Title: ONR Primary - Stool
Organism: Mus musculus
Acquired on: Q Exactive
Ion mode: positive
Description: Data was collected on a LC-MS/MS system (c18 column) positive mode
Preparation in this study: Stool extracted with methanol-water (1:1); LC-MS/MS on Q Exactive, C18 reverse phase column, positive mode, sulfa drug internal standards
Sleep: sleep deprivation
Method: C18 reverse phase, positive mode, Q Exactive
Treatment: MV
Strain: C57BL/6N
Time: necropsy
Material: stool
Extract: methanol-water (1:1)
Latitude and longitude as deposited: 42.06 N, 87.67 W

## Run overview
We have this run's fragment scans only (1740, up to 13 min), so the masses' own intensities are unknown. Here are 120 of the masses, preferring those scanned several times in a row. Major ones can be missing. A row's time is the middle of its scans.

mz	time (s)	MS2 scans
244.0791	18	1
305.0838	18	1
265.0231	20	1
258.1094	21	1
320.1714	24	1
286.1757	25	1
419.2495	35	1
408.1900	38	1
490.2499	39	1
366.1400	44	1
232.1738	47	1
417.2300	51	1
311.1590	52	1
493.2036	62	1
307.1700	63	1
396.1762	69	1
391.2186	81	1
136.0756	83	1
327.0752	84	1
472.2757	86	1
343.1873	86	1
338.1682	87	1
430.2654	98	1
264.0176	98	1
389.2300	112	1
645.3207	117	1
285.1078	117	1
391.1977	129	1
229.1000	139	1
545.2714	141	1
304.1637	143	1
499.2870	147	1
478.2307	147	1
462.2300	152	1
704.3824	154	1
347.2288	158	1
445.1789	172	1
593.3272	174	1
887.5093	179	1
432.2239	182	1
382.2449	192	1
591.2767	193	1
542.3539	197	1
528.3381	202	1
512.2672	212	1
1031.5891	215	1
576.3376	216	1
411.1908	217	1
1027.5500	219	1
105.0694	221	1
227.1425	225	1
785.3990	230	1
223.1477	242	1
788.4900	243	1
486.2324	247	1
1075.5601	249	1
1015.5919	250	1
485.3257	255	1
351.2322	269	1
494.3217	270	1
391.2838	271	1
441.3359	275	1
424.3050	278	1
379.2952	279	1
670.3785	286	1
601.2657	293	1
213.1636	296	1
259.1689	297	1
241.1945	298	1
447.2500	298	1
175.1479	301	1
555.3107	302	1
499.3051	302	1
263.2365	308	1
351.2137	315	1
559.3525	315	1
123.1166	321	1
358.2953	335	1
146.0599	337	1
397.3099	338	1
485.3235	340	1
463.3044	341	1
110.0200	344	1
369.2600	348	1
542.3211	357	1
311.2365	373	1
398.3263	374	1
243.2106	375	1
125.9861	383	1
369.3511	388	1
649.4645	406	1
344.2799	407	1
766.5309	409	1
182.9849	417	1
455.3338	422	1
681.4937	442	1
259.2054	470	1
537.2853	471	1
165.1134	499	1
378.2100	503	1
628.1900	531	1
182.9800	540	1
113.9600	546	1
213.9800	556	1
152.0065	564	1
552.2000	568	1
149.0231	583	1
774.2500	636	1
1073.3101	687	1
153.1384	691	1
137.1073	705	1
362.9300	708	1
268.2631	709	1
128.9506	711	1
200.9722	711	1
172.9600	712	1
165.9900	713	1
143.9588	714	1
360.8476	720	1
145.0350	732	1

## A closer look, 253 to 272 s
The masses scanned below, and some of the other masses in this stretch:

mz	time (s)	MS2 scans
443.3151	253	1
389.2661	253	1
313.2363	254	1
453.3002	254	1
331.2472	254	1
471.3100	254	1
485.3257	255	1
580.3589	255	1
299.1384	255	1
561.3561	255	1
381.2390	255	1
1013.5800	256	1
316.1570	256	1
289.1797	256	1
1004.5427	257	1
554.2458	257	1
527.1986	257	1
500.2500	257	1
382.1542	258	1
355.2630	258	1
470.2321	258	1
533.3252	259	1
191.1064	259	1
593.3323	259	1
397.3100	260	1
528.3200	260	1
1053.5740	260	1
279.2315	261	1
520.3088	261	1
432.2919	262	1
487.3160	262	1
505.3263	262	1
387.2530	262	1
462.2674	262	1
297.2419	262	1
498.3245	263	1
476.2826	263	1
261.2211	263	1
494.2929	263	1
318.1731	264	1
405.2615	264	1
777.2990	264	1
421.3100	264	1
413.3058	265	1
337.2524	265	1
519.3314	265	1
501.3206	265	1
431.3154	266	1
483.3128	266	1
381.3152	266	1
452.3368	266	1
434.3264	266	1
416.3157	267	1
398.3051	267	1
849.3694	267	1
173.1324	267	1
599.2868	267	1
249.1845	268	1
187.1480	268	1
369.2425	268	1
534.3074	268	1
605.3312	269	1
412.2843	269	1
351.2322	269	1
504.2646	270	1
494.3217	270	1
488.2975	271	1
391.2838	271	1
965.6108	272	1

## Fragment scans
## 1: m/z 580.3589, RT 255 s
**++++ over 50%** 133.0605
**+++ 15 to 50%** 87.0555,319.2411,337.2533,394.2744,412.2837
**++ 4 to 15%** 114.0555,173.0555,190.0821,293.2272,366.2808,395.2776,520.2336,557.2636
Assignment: Tentative composition C30H50N3O8+. Estimated probability 0.89. Class: Steroids and steroid derivatives.
Annotated peaks: 87.0555 = C3H7N2O+; 114.0555 = C5H8NO2+; 133.0605 = C4H9N2O3+; 173.0555 = C6H9N2O4+; 190.0821 = C6H12N3O4+; 293.2272 = C22H29+; 337.2533 = C24H33O+; 412.2837 = C26H38NO3+

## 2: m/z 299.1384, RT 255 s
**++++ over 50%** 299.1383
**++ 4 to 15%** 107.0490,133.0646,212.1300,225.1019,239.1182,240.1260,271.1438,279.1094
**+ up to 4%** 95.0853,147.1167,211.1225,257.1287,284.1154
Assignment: Tentative composition C17H19N2O3+. The call may need more than this one scan. Estimated probability 0.68.
Annotated peaks: 95.0853 = C7H11+; 107.0490 = C7H7O+; 133.0646 = C9H9O+; 147.1167 = C11H15+; 211.1225 = C14H15N2+ (loss of C3H4O3); 212.1300 = C14H16N2+•; 225.1019 = C14H13N2O+ (loss of C3H6O2); 239.1182 = C15H15N2O+ (loss of C2H4O2); 240.1260 = C15H16N2O+•; 257.1287 = C15H17N2O2+ (loss of C2H2O); 271.1438 = C16H19N2O2+ (loss of CO); 284.1154 = C16H16N2O3+•; 299.1383 = C17H19N2O3+ precursor

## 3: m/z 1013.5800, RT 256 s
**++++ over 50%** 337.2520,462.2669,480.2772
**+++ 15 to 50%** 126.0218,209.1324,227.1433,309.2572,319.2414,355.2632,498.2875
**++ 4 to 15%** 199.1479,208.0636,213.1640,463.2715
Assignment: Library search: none. No confident formula.

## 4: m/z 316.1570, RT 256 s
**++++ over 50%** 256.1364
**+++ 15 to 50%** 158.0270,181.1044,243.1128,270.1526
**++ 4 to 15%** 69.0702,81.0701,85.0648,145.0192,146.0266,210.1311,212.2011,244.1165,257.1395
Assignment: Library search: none. Ranked ion formulas (unconfirmed): C15H26NO4S+ 0.83. Top candidate: [M+H]+ of C15H25NO4S. Assuming C15H26NO4S+: peaks explained: 270.1526 C14H24NO2S+, 256.1364 C13H22NO2S+, 212.2011 C13H26NO+, 210.1311 C12H20NS+, 181.1044 C11H17S+, 158.0270 C6H8NO2S+, 146.0266 C5H8NO2S+, 85.0648 C5H9O+, 81.0701 C6H9+, 69.0702 C5H9+. Mass differences fit CH2O2 to 270.1526, C2H4O2 to 256.1364.

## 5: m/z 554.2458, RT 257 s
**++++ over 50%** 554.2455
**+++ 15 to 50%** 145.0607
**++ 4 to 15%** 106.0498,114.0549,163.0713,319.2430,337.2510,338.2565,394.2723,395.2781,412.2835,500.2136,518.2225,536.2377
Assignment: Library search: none. Ranked ion formulas (unconfirmed): C27H37N3NaO8+ 0.32. Mass differences fit 3 H2O to 500.2136. Low-mass fragments fit 145.0607 C5H9N2O3+, 114.0549 C5H8NO2+, 106.0498 C3H8NO3+.

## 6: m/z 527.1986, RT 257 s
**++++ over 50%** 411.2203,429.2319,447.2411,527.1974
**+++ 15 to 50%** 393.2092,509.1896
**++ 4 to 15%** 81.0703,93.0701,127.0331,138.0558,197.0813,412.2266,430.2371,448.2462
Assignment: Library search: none. No confident formula. Mass differences fit H2O to 509.1896, SO3 to 447.2411. Low-mass fragments fit 93.0701 C7H9+, 81.0703 C6H9+.

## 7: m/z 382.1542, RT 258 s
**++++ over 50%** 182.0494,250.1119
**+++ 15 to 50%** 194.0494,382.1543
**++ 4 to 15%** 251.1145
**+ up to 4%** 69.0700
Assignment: [M+H]+ of C16H23N5O4S, probably CSc1nc(NCC=C(C)C)c2ncn(C3OC(CO)C(O)C3O)c2n1. Estimated probability 0.75. Class: Purine nucleosides.
Ranked candidates for C16H23N5O4S [M+H]+: CSc1nc(NCC=C(C)C)c2ncn(C3OC(CO)C(O)C3O)c2n1, p=75%; other, p=25%
Annotated peaks: 182.0494 = C6H8N5S+; 194.0494 = C7H8N5S+; 250.1119 = C11H16N5S+ (*n1cnc2c(NCC=C(C)C)nc(SC)nc21); 382.1543 = C16H24N5O4S+ precursor

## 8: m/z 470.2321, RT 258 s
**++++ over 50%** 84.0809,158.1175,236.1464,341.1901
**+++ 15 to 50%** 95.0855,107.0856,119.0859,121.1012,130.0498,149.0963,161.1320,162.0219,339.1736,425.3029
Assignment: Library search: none. No confident formula. Mass differences fit C5H7NO3 to 341.1901. Low-mass fragments fit 161.1320 C12H17+, 158.1175 C8H16NO2+, 149.0963 C10H13O+, 130.0498 C5H8NO3+, 121.1012 C9H13+, 119.0859 C9H11+, 107.0856 C8H11+, 95.0855 C7H11+, 84.0809 C5H10N+.

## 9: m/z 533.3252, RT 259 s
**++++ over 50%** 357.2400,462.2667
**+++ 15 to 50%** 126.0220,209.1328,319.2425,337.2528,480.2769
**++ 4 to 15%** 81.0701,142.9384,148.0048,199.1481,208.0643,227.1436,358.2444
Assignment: The ion is C26H49N2O7S+. Estimated probability 0.98. Class: Steroids and steroid derivatives.
Annotated peaks: 81.0701 = C6H9+; 126.0220 = C2H8NO3S+; 199.1481 = C15H19+; 208.0643 = C7H14NO4S+; 209.1328 = C16H17+; 227.1436 = C16H19O+; 319.2425 = C24H31+; 462.2667 = C26H40NO4S+; 480.2769 = C26H42NO5S+ (loss of 2 H2O + NH3)

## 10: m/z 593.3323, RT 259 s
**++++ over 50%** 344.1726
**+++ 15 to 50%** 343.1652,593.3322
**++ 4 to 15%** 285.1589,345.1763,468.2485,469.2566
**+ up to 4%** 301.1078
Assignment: C33H45N4O6+; most likely C33H44N4O6 as [M+H]+. No structure assigned. Estimated probability 0.74. Class: Tetrapyrroles and derivatives.
Ranked candidates for C33H44N4O6 [M+H]+: CCC1=C(C)C(Cc2[nH]c(C=C3N=C(CC4NC(=O)C(C)C4CC)C(C)=C3CCC(=O)O)c(CCC(=O)O)c2C)NC1=O (in silico), p=16%; other, p=84%
Annotated peaks: 285.1589 = C17H21N2O2+; 343.1652 = C19H23N2O4+; 344.1726 = C19H24N2O4+•; 468.2485 = C26H34N3O5+; 593.3322 = C33H45N4O6+ precursor

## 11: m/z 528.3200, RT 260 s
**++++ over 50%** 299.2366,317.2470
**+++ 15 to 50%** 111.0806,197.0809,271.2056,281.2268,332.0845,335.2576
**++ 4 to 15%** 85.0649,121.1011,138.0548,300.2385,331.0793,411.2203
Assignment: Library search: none. Ranked ion formulas (unconfirmed): C24H50NO9S+ 0.10. Low-mass fragments fit 138.0548 C7H8NO2+, 121.1011 C9H13+, 111.0806 C7H11O+, 85.0649 C5H9O+.

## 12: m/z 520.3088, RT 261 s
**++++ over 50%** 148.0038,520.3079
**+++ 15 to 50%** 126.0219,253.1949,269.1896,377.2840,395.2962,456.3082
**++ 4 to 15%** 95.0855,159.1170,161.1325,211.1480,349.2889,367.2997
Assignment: C27H47NNaO5S+; most likely C27H47NO5S as [M+Na]+. No structure assigned. Estimated probability 0.73. Class: Steroids and steroid derivatives. Another ion of the same compound would help confirm this.
Annotated peaks: 95.0855 = C7H11+; 126.0219 = C2H8NO3S+; 159.1170 = C12H15+; 161.1325 = C12H17+; 377.2840 = C22H42NaOS+; 456.3082 = C26H43NNaO4+ (loss of CH4OS); 520.3079 = C27H47NNaO5S+ precursor

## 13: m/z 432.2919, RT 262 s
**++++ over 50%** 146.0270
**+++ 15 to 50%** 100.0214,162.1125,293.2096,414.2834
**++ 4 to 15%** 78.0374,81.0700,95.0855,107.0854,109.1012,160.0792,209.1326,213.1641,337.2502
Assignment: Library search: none. No confident formula. Low-mass fragments fit 162.1125 C7H16NO3+, 109.1012 C8H13+, 107.0854 C8H11+, 95.0855 C7H11+, 81.0700 C6H9+.

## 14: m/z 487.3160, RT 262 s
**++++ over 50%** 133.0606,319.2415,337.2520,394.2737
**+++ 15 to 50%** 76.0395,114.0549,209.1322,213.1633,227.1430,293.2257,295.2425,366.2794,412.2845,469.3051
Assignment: Likely CC(CCC(=O)NCC(=O)NCC(=O)O)C1CCC2C3C(O)CC4CC(O)CCC4(C)C3CC(O)C12C or a close isomer (C28H46N2O7, [M+H-2H2O]+). Estimated probability 0.85. Class: Steroids and steroid derivatives.
Ranked candidates for C28H46N2O7 [M+H-2H2O]+: CC(CCC(=O)NCC(=O)NCC(=O)O)C1CCC2C3C(O)CC4CC(O)CCC4(C)C3CC(O)C12C, p=47%; CC(CCC(=O)NCC(=O)O)C1CCC2C3C(O)CC4CC(O)CCC4(C)C3CC(NCC(=O)O)C12C, p=10%; other, p=43%
Annotated peaks: 76.0395 = C2H6NO2+; 114.0549 = C5H8NO2+; 133.0606 = C4H9N2O3+; 209.1322 = C16H17+; 213.1633 = C16H21+; 227.1430 = C16H19O+; 293.2257 = C22H29+; 295.2425 = C22H31+; 319.2415 = C24H31+; 337.2520 = C24H33O+; 366.2794 = C25H36NO+; 394.2737 = C26H36NO2+ (loss of C2H7NO3); 412.2845 = C26H38NO3+ (loss of C2H5NO2); 469.3051 = C28H41N2O4+ (loss of H2O)

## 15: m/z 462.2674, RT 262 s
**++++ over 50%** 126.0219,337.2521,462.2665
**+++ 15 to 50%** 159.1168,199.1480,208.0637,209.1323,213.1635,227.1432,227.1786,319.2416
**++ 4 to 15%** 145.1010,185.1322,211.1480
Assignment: Tentative composition C26H40NO4S+. Estimated probability 0.64.
Annotated peaks: 126.0219 = C2H8NO3S+; 145.1010 = C11H13+; 159.1168 = C12H15+; 185.1322 = C14H17+; 199.1480 = C15H19+; 208.0637 = C7H14NO4S+; 209.1323 = C16H17+; 211.1480 = C16H19+; 213.1635 = C16H21+; 227.1432 = C16H19O+; 227.1786 = C17H23+; 319.2416 = C24H31+; 337.2521 = C24H33O+; 462.2665 = C26H40NO4S+ precursor

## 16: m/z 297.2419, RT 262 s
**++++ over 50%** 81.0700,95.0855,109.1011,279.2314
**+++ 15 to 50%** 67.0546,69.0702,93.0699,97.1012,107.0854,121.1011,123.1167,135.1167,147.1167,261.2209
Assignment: Tentatively the lipid FA 18:1;O2 (C18H34O4, [M+H-H2O]+). Estimated probability 0.55.
Annotated peaks: 67.0546 = C5H7+; 69.0702 = C5H9+; 81.0700 = C6H9+; 93.0699 = C7H9+; 95.0855 = C7H11+; 97.1012 = C7H13+; 107.0854 = C8H11+; 109.1011 = C8H13+; 121.1011 = C9H13+; 123.1167 = C9H15+; 135.1167 = C10H15+; 147.1167 = C11H15+; 261.2209 = C18H29O+ (loss of 2 H2O); 279.2314 = C18H31O2+ (loss of H2O)

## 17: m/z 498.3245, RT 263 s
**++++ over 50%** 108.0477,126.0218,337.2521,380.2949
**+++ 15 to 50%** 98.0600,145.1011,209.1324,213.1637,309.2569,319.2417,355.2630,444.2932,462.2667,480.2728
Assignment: Tentatively CC(CCC(=O)NCCS(C)=O)C1CCC2C3C(O)CC4CC(O)CCC4(C)C3CC(O)C12C (C27H47NO5S, [M+H]+). Estimated probability 0.56. Class: Steroids and steroid derivatives.
Ranked candidates for C27H47NO5S [M+H]+: CC(CCC(=O)NCCS(C)=O)C1CCC2C3C(O)CC4CC(O)CCC4(C)C3CC(O)C12C, p=56%; other, p=44%
Annotated peaks: 98.0600 = C5H8NO+; 108.0477 = C3H10NOS+; 126.0218 = C2H8NO3S+; 145.1011 = C11H13+; 209.1324 = C16H17+; 213.1637 = C16H21+; 319.2417 = C24H31+; 337.2521 = C24H33O+; 355.2630 = C24H35O2+; 380.2949 = C26H38NO+; 444.2932 = C27H42NO2S+ (loss of 3 H2O)

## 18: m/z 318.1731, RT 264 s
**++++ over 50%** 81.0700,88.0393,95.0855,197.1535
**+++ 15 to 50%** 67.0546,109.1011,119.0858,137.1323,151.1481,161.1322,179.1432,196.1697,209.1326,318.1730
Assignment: C15H28NO4S+; most likely C15H27NO4S as [M+H]+. No structure assigned. Estimated probability 0.81.
Annotated peaks: 67.0546 = C5H7+; 81.0700 = C6H9+; 88.0393 = C3H6NO2+; 95.0855 = C7H11+; 109.1011 = C8H13+; 119.0858 = C9H11+; 137.1323 = C10H17+; 151.1481 = C11H19+; 161.1322 = C12H17+; 179.1432 = C12H19O+; 196.1697 = C12H22NO+; 197.1535 = C12H21O2+; 318.1730 = C15H28NO4S+ precursor

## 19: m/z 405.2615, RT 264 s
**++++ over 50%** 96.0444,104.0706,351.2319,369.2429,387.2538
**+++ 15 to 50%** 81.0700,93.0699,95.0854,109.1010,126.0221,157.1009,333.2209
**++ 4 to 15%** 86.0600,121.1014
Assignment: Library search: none. No confident formula. Low-mass fragments fit 157.1009 C12H13+, 121.1014 C9H13+, 109.1010 C8H13+, 104.0706 C4H10NO2+, 96.0444 C5H6NO+, 95.0854 C7H11+, 93.0699 C7H9+, 86.0600 C4H8NO+, 81.0700 C6H9+.

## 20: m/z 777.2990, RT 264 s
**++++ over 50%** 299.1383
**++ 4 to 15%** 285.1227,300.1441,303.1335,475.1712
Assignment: C39H45N4O13+; most likely C39H44N4O13 as [M+H]+. No structure assigned. Estimated probability 0.77.
Annotated peaks: 285.1227 = C16H17N2O3+; 299.1383 = C17H19N2O3+; 303.1335 = C16H19N2O4+; 475.1712 = C23H27N2O9+

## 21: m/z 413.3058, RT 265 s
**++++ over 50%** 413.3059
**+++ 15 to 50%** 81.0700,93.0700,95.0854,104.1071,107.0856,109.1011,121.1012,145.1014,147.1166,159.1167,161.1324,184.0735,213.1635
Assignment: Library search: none. No confident formula. Low-mass fragments fit 161.1324 C12H17+, 159.1167 C12H15+, 147.1166 C11H15+, 145.1014 C11H13+, 121.1012 C9H13+, 109.1011 C8H13+, 107.0856 C8H11+, 104.1071 C5H14NO+, 95.0854 C7H11+, 93.0700 C7H9+, 81.0700 C6H9+.

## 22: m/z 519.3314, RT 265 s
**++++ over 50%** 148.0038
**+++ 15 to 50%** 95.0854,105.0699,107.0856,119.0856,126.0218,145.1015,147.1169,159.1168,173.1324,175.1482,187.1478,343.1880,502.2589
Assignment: C30H47O7+; most likely C30H46O7 as [M+H]+. No structure assigned. Estimated probability 0.89.
Annotated peaks: 95.0854 = C7H11+; 105.0699 = C8H9+; 107.0856 = C8H11+; 119.0856 = C9H11+; 145.1015 = C11H13+; 147.1169 = C11H15+; 159.1168 = C12H15+; 173.1324 = C13H17+; 175.1482 = C13H19+; 187.1478 = C14H19+

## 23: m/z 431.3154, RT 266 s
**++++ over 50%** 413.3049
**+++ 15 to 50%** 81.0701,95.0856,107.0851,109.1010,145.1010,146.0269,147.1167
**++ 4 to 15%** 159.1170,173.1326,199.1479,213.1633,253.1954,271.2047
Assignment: Likely CC(CCCC(CO)C(=O)O)C1CCC2C3C(O)CC4CC(O)CCC4(C)C3CC(O)C12C or a close isomer (C27H46O6, [M+H-2H2O]+). Estimated probability 0.89. Class: Steroids and steroid derivatives.
Ranked candidates for C27H46O6 [M+H-2H2O]+: CC(CCCC(CO)C(=O)O)C1CCC2C3C(O)CC4CC(O)CCC4(C)C3CC(O)C12C, p=16%; CC(CCC(O)C(C)C(=O)O)C1CCC2C3C(O)CC4CC(O)CCC4(C)C3CC(O)C12C, p=7%; CC(CC(O)CC(C)C1CCC2C3C(O)CC4CC(O)CCC4(C)C3CC(O)C12C)C(=O)O, p=4%; other, p=73%
Annotated peaks: 81.0701 = C6H9+; 95.0856 = C7H11+; 107.0851 = C8H11+; 109.1010 = C8H13+; 145.1010 = C11H13+; 147.1167 = C11H15+; 159.1170 = C12H15+; 173.1326 = C13H17+; 199.1479 = C15H19+; 213.1633 = C16H21+; 253.1954 = C19H25+; 271.2047 = C19H27O+; 413.3049 = C27H41O3+ (loss of H2O)

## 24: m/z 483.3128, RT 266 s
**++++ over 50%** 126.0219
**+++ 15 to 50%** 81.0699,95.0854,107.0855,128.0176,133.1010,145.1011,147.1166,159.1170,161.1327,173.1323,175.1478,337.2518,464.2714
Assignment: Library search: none. No confident formula. Low-mass fragments fit 173.1323 C13H17+, 161.1327 C12H17+, 159.1170 C12H15+, 147.1166 C11H15+, 145.1011 C11H13+, 133.1010 C10H13+, 107.0855 C8H11+, 95.0854 C7H11+, 81.0699 C6H9+.

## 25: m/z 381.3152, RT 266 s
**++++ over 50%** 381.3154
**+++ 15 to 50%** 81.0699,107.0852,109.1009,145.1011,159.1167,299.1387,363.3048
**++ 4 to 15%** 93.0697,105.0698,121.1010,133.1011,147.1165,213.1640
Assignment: Tentative composition C27H41O+. Estimated probability 0.57.
Annotated peaks: 81.0699 = C6H9+; 93.0697 = C7H9+; 105.0698 = C8H9+; 107.0852 = C8H11+; 109.1009 = C8H13+; 121.1010 = C9H13+; 133.1011 = C10H13+; 145.1011 = C11H13+; 147.1165 = C11H15+; 159.1167 = C12H15+; 213.1640 = C16H21+; 363.3048 = C27H39+ (loss of H2O); 381.3154 = C27H41O+ precursor

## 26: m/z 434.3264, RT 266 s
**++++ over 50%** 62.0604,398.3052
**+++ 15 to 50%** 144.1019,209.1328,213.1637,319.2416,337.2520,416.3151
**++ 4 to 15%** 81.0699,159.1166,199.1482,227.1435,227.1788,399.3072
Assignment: Likely CC(CCC(=O)OCCN)C1CCC2C3C(O)CC4CC(O)CCC4(C)C3CC(O)C12C or a close isomer (C26H45NO5, [M+H-H2O]+). Estimated probability 0.77.
Ranked candidates for C26H45NO5 [M+H-H2O]+: CC(CCC(=O)OCCN)C1CCC2C3C(O)CC4CC(O)CCC4(C)C3CC(O)C12C, p=40%; CC(CCC(=O)NCCO)C1CCC2C3C(O)CC4CC(O)CCC4(C)C3CC(O)C12C (in silico), p=4%; other, p=56%
Annotated peaks: 62.0604 = C2H8NO+; 81.0699 = C6H9+; 144.1019 = C7H14NO2+; 159.1166 = C12H15+; 199.1482 = C15H19+; 209.1328 = C16H17+; 213.1637 = C16H21+; 227.1435 = C16H19O+; 227.1788 = C17H23+; 319.2416 = C24H31+; 337.2520 = C24H33O+; 398.3052 = C26H40NO2+ (loss of 2 H2O); 416.3151 = C26H42NO3+ (loss of H2O)

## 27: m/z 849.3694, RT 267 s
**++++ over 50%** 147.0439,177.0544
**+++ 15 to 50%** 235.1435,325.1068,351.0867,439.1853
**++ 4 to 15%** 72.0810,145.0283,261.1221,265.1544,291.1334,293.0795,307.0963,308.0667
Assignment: Tentative composition C47H53N4O11+. Estimated probability 0.84.
Annotated peaks: 72.0810 = C4H10N+; 145.0283 = C9H5O2+; 147.0439 = C9H7O2+; 177.0544 = C10H9O3+; 235.1435 = C13H19N2O2+; 261.1221 = C14H17N2O3+; 265.1544 = C14H21N2O3+; 291.1334 = C15H19N2O4+; 308.0667 = C16H10N3O4+; 439.1853 = C24H27N2O6+

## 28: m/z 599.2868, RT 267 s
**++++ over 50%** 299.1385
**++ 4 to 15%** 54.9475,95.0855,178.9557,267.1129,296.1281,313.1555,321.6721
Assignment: Tentative composition C34H39N4O6+. Estimated probability 0.73.
Ranked candidates for C34H38N4O6 [M+H]+: CN1CCC23c4c5ccc(O)c4OC2C(=NN=C2CCC4(O)C6Cc7ccc(O)c8c7C4(CCN6C)C2O8)CCC3(O)C1C5, p=18%; other, p=82%
Annotated peaks: 95.0855 = C7H11+; 267.1129 = C16H15N2O2+; 296.1281 = C18H18NO3+; 299.1385 = C17H19N2O3+; 313.1555 = C18H21N2O3+

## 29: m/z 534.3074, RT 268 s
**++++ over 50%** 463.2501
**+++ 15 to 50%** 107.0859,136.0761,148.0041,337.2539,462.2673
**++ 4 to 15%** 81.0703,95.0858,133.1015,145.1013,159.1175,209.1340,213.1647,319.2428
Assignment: Tentative composition C26H48NO8S+. Estimated probability 0.81.
Annotated peaks: 81.0703 = C6H9+; 95.0858 = C7H11+; 107.0859 = C8H11+; 133.1015 = C10H13+; 145.1013 = C11H13+; 159.1175 = C12H15+; 319.2428 = C24H31+; 462.2673 = C26H40NO4S+; 463.2501 = C26H39O5S+

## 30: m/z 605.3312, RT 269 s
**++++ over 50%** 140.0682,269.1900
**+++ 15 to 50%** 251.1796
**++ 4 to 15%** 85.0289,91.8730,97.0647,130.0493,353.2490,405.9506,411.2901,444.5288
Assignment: Tentative composition C33H49O10+. Estimated probability 0.76.
Annotated peaks: 85.0289 = C4H5O2+; 97.0647 = C6H9O+; 251.1796 = C19H23+; 269.1900 = C19H25O+; 411.2901 = C27H39O3+

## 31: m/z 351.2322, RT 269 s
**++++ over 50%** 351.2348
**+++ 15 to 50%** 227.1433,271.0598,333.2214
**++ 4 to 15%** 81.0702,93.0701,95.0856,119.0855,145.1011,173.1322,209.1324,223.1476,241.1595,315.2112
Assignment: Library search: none. No confident formula. Mass differences fit H2O to 333.2214, 2 H2O to 315.2112. Low-mass fragments fit 173.1322 C13H17+, 145.1011 C11H13+, 119.0855 C9H11+, 95.0856 C7H11+, 93.0701 C7H9+, 81.0702 C6H9+.

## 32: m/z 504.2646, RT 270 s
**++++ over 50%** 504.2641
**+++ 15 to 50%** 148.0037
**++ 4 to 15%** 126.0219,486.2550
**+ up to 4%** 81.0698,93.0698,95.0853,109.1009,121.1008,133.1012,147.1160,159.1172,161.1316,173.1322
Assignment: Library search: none. No confident formula. Mass differences fit H2O to 486.2550. Low-mass fragments fit 173.1322 C13H17+, 159.1172 C12H15+, 133.1012 C10H13+, 121.1008 C9H13+, 109.1009 C8H13+, 95.0853 C7H11+, 93.0698 C7H9+, 81.0698 C6H9+.

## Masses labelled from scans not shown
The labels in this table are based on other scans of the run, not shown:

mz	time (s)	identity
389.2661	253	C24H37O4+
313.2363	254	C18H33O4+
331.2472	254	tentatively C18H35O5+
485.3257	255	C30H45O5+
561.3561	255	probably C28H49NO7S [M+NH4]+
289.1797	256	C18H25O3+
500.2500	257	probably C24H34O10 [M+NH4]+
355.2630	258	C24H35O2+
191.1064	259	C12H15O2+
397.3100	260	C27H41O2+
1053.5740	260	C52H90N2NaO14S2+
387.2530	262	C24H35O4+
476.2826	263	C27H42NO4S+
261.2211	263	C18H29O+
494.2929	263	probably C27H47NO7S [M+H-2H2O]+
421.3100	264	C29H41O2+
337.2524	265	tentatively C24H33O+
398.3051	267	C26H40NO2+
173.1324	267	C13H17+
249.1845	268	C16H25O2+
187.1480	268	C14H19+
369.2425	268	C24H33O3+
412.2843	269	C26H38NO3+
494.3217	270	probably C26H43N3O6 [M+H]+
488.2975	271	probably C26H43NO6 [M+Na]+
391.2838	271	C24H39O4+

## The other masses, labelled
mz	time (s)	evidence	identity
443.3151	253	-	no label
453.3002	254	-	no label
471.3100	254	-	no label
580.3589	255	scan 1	tentatively C30H50N3O8+
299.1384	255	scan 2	tentatively C17H19N2O3+
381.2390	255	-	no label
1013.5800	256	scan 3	no label
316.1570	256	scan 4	no label
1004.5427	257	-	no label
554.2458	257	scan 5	no label
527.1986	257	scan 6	no label
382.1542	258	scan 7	likely CSc1nc(NCC=C(C)C)c2ncn(C3OC(CO)C(O)C3O)c2n1, C16H23N5O4S [M+H]+
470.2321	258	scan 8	no label
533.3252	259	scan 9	C26H49N2O7S+
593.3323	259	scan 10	probably C33H44N4O6 [M+H]+
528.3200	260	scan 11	no label
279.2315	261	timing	probably [M+H-2H2O]+ of the molecule that gives 297.2419 (tentatively FA 18:1;O2)
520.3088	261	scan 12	probably C27H47NO5S [M+Na]+
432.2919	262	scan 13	no label
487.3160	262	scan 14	likely CC(CCC(=O)NCC(=O)NCC(=O)O)C1CCC2C3C(O)CC4CC(O)CCC4(C)C3CC(O)C12C or an isomer, C28H46N2O7 [M+H-2H2O]+
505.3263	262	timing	probably [M+H-H2O]+ of the molecule that gives 487.3160 (C28H46N2O7)
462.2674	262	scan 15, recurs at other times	tentatively C26H40NO4S+ (perhaps background, or a peak's tail)
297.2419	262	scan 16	tentatively FA 18:1;O2, C18H34O4 [M+H-H2O]+
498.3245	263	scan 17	tentatively CC(CCC(=O)NCCS(C)=O)C1CCC2C3C(O)CC4CC(O)CCC4(C)C3CC(O)C12C, C27H47NO5S [M+H]+
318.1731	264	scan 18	probably C15H27NO4S [M+H]+
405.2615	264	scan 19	no label
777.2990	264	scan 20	probably C39H44N4O13 [M+H]+
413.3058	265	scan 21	no label
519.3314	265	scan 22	probably C30H46O7 [M+H]+
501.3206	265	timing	probably [M+H-H2O]+ of the molecule that gives 519.3314 (C30H46O7)
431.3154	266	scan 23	likely CC(CCCC(CO)C(=O)O)C1CCC2C3C(O)CC4CC(O)CCC4(C)C3CC(O)C12C or an isomer, C27H46O6 [M+H-2H2O]+
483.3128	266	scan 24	no label
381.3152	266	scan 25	tentatively C27H41O+
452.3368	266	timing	probably [M+H]+ of the molecule that gives 434.3264 (C26H45NO5)
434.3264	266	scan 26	likely CC(CCC(=O)OCCN)C1CCC2C3C(O)CC4CC(O)CCC4(C)C3CC(O)C12C or an isomer, C26H45NO5 [M+H-H2O]+
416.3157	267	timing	probably [M+H-2H2O]+ of the molecule that gives 434.3264 (C26H45NO5)
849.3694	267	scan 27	tentatively C47H53N4O11+
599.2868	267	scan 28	tentatively C34H39N4O6+
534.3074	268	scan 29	tentatively C26H48NO8S+
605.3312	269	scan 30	tentatively C33H49O10+
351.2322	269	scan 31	no label
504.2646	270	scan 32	no label
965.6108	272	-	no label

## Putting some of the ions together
- At 262 s, 2 masses probably come from one molecule, likely CC(CCC(=O)NCC(=O)NCC(=O)O)C1CCC2C3C(O)CC4CC(O)CCC4(C)C3CC(O)C12C or an isomer (C28H46N2O7): 487.3160 [M+H-2H2O]+ and 505.3263 [M+H-H2O]+.
- At 262 s, 2 masses probably come from one molecule, tentatively FA 18:1;O2 (C18H34O4): 297.2419 [M+H-H2O]+ and 279.2315 [M+H-2H2O]+.
- At 265 s, 2 masses probably come from one molecule, C30H46O7: 519.3314 [M+H]+ and 501.3206 [M+H-H2O]+.
- At 266 s, 3 masses probably come from one molecule, likely CC(CCC(=O)OCCN)C1CCC2C3C(O)CC4CC(O)CCC4(C)C3CC(O)C12C or an isomer (C26H45NO5): 434.3264 [M+H-H2O]+, 452.3368 [M+H]+ and 416.3157 [M+H-2H2O]+.